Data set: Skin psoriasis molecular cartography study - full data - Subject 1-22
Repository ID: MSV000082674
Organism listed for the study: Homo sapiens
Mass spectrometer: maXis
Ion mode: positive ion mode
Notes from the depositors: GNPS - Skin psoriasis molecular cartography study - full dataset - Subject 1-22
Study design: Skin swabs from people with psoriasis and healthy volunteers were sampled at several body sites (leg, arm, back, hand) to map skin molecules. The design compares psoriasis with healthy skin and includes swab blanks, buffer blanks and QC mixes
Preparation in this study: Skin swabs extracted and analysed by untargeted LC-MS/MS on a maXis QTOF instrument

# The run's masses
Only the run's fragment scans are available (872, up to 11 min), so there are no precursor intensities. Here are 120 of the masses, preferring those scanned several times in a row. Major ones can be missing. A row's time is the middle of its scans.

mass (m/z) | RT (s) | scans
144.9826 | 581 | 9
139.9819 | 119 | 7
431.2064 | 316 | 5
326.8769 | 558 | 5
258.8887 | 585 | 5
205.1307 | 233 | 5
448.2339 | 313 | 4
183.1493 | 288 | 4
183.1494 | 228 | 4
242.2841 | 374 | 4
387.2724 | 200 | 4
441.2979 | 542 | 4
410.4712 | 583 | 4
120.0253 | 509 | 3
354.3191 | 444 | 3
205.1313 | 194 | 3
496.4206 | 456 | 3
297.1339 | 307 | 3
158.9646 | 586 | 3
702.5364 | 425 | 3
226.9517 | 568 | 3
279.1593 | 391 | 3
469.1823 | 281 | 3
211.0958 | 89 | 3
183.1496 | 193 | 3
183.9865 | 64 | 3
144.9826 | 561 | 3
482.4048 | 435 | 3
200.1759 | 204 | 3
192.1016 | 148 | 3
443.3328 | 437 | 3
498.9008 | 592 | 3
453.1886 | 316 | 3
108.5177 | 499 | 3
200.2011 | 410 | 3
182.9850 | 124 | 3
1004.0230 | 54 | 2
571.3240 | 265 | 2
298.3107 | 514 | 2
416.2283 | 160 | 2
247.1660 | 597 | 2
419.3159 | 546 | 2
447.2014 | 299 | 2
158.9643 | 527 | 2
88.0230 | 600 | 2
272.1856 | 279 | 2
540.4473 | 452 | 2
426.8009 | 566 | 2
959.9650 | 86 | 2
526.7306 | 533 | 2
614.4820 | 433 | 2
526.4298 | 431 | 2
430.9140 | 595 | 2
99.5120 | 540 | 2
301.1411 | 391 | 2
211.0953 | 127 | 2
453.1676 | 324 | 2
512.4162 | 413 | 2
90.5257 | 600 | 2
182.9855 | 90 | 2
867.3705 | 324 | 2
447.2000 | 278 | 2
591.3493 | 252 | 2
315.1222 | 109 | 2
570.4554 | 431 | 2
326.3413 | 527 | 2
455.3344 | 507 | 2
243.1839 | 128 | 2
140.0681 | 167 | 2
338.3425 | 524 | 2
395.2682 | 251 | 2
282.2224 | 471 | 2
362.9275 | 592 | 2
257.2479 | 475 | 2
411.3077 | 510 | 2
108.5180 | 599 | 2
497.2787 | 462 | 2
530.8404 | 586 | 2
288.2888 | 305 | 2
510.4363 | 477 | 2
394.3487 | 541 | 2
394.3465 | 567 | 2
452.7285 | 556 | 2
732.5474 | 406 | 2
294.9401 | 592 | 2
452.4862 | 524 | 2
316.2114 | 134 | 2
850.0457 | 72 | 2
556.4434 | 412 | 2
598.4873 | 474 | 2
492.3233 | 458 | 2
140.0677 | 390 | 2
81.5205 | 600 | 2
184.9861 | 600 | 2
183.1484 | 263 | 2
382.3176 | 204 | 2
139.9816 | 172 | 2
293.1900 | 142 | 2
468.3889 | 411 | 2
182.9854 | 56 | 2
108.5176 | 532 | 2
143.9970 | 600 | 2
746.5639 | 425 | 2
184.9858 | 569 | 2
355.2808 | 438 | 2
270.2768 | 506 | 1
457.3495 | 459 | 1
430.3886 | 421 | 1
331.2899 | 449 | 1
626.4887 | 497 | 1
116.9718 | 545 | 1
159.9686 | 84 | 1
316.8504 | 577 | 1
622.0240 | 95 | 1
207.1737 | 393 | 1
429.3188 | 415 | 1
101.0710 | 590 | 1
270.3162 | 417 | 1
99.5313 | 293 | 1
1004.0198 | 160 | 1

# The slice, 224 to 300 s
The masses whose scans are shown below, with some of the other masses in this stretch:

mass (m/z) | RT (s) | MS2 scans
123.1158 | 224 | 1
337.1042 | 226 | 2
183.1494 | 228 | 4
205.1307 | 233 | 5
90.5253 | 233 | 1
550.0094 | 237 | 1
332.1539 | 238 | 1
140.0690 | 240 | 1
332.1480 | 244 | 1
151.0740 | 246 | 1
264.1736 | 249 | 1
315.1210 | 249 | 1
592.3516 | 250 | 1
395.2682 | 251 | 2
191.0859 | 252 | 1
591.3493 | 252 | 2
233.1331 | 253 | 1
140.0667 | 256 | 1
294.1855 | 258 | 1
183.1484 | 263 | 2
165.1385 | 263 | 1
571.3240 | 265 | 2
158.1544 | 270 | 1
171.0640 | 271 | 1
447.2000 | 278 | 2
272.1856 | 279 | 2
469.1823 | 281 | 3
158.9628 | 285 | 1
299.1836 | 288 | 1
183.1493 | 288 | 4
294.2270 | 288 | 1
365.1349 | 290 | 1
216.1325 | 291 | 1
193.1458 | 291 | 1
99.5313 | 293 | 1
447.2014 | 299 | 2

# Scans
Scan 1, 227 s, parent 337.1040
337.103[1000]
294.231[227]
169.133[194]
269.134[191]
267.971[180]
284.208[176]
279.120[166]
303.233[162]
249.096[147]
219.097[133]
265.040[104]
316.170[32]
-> Tentative composition C18H18NaO5+. Another ion of the same compound would help confirm this. Much of the strong signal is not assigned to this ion.

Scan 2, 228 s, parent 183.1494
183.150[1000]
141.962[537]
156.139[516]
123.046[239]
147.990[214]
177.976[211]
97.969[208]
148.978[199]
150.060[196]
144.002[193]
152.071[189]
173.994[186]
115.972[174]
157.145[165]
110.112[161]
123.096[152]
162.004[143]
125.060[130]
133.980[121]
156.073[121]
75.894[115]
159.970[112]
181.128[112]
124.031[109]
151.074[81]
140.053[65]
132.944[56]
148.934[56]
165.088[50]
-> The ion is C10H19N2O+. This scan alone may not settle the call. Much of the strong signal is not assigned to this ion.

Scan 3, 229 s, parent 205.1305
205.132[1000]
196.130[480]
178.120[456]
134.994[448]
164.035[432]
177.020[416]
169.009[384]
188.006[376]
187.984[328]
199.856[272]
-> The ion is C10H18N2NaO+. Another ion of the same compound would help confirm this. Much of the strong signal is not assigned to this ion.

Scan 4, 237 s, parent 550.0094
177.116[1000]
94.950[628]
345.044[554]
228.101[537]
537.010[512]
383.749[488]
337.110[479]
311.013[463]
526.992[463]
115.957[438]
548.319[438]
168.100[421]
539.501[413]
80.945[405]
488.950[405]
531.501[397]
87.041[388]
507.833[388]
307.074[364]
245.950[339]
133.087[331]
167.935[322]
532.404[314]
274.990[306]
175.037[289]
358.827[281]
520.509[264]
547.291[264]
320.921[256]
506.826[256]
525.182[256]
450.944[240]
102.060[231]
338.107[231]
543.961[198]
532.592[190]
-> No formula scored well. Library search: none.

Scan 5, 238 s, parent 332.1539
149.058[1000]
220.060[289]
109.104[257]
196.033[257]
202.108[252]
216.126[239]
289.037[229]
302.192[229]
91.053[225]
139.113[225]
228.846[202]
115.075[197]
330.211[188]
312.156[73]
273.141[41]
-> No formula scored well. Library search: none.

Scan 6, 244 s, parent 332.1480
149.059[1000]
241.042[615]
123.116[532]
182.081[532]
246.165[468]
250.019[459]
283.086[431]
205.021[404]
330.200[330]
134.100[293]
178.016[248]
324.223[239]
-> The ion is C18H22NO5+. This scan alone may not settle the call.

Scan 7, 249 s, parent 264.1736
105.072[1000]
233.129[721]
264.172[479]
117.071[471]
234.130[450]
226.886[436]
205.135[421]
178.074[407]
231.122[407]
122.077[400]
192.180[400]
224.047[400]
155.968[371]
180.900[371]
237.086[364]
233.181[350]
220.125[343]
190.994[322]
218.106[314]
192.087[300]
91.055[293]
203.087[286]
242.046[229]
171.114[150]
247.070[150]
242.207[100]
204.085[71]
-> Tentative composition C19H22N+. Much of the strong signal is not assigned to this ion.

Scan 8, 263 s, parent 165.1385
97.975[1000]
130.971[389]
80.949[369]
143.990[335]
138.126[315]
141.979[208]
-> Tentative composition C10H17N2+. Another ion of the same compound would help confirm this. Much of the strong signal is not assigned to this ion.

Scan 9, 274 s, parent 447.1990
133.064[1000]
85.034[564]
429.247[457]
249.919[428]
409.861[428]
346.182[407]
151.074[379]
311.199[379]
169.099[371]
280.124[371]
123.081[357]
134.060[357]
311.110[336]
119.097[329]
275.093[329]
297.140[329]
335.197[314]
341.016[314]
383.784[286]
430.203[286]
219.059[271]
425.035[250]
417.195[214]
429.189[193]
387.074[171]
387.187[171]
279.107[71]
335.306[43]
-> [M+Na]+ of C22H32O8; best candidate, uncertain: Didrovaltrate, CC(=O)OC1CC2C(COC(=O)CC(C)C)=COC(OC(=O)CC(C)C)C2C12CO2. Much of the strong signal is not assigned to this ion.

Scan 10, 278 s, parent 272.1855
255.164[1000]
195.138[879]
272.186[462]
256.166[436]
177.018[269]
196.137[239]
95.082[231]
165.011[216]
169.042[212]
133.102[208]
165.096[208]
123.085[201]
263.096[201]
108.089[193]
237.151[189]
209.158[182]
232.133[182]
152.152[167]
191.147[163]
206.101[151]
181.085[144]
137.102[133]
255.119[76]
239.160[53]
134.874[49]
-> Tentative composition C14H26NO4+. This scan alone may not settle the call. Much of the strong signal is not assigned to this ion.

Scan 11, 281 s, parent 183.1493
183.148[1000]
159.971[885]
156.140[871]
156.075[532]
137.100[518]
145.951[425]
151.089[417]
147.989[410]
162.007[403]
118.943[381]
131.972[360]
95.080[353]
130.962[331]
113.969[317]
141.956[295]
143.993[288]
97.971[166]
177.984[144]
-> Tentative composition C10H19N2O+. Another ion of the same compound would help confirm this. Much of the strong signal is not assigned to this ion.

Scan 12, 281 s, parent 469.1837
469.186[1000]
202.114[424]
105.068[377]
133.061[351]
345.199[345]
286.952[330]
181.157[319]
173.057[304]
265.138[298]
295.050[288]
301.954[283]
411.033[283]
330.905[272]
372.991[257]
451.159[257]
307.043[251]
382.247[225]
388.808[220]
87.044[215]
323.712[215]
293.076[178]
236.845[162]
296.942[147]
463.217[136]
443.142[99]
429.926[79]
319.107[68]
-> Elutes with scan 9, and together they fit one molecule, C22H32O8, as [M+Na]+ there and [M+2Na-H]+ here. From this scan alone: Tentative composition C24H30NaO8+. Another ion of the same compound would help confirm this. Much of the strong signal is not assigned to this ion.

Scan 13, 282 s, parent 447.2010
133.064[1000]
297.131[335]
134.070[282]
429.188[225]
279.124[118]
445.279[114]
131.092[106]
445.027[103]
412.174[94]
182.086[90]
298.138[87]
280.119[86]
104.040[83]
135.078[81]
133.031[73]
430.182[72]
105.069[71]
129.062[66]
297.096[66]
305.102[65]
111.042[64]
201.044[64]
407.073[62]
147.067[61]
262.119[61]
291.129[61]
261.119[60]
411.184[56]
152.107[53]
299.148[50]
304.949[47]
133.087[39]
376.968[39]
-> Tentative composition C24H31O8+.
Peaks:
- 105.069 C8H9+
- 133.064 C9H9O+
- 279.124 C15H19O5+
- 297.096 C14H17O7+
- 297.131 C15H21O6+
- 299.148 C15H23O6+
- 305.102 C16H17O6+
- 429.188 C24H29O7+ (loss of H2O)

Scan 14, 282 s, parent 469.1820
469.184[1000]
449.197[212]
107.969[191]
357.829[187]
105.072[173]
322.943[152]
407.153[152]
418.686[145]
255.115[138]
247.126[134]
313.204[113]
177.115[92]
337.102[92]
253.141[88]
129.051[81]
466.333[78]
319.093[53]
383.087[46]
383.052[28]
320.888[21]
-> Elutes with scan 9, and together they fit one molecule, C22H32O8, as [M+Na]+ there and [M+2Na-H]+ here. From this scan alone: Tentative composition C24H30NaO8+. Another ion of the same compound would help confirm this.

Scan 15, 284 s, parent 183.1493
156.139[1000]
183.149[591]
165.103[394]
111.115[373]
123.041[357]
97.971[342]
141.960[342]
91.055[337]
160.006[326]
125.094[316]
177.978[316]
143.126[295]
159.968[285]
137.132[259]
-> Tentative composition C10H19N2O+. Another ion of the same compound would help confirm this.

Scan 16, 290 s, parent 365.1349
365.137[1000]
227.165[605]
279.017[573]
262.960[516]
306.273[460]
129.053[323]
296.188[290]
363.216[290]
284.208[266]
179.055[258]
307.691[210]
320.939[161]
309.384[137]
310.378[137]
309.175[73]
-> Tentative composition C20H22NaO5+. Another ion of the same compound would help confirm this. Much of the strong signal is not assigned to this ion.

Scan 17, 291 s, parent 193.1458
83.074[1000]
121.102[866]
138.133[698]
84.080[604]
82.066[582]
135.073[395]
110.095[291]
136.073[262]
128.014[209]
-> No formula scored well. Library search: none.

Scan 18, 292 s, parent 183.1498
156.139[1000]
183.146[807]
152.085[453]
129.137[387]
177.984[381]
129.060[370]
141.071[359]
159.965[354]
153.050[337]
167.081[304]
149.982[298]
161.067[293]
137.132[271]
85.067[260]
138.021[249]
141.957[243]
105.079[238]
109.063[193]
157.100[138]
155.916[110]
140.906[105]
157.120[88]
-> Neutral losses: HCN to 156.139. No formula scored well. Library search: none.

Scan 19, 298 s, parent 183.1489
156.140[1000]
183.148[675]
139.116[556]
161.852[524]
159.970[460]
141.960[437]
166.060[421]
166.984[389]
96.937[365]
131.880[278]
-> Tentative composition C10H19N2O+. Another ion of the same compound would help confirm this. Much of the strong signal is not assigned to this ion.

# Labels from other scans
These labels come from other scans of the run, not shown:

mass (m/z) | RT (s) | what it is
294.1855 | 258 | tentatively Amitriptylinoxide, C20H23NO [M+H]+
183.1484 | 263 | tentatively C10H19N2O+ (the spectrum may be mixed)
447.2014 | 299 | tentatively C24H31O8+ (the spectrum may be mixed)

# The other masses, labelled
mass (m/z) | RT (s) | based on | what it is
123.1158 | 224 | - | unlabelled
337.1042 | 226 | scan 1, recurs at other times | tentatively C18H18NaO5+ (the spectrum may be mixed) (perhaps background, or a peak's tail)
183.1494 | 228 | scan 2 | probably C10H19N2O+ (the spectrum may be mixed)
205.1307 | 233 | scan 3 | probably C10H18N2NaO+ (the spectrum may be mixed)
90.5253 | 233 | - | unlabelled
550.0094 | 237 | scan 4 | unlabelled
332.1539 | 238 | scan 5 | unlabelled
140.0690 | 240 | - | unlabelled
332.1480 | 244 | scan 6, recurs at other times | probably C18H22NO5+ (perhaps background, or a peak's tail)
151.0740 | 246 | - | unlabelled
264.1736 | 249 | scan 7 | tentatively C19H22N+ (the spectrum may be mixed)
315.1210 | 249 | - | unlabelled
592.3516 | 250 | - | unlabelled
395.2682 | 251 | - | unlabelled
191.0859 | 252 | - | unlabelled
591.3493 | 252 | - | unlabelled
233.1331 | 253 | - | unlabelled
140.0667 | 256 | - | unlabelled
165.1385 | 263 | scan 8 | tentatively C10H17N2+ (the spectrum may be mixed)
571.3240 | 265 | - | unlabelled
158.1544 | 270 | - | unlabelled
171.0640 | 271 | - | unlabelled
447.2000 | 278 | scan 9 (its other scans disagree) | tentatively Didrovaltrate, C22H32O8 [M+Na]+ (the spectrum may be mixed)
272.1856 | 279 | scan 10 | tentatively C14H26NO4+ (the spectrum may be mixed)
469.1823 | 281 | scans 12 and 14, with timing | tentatively C24H30NaO8+ (the spectrum may be mixed), though it may just be [M+2Na-H]+ of the molecule that gives 447.2000 (tentatively Didrovaltrate)
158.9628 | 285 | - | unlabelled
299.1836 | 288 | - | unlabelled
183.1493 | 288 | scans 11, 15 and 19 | tentatively C10H19N2O+ (the spectrum may be mixed)
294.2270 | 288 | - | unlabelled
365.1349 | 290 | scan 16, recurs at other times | tentatively C20H22NaO5+ (the spectrum may be mixed) (perhaps background, or a peak's tail)
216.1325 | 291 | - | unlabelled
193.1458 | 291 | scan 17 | unlabelled
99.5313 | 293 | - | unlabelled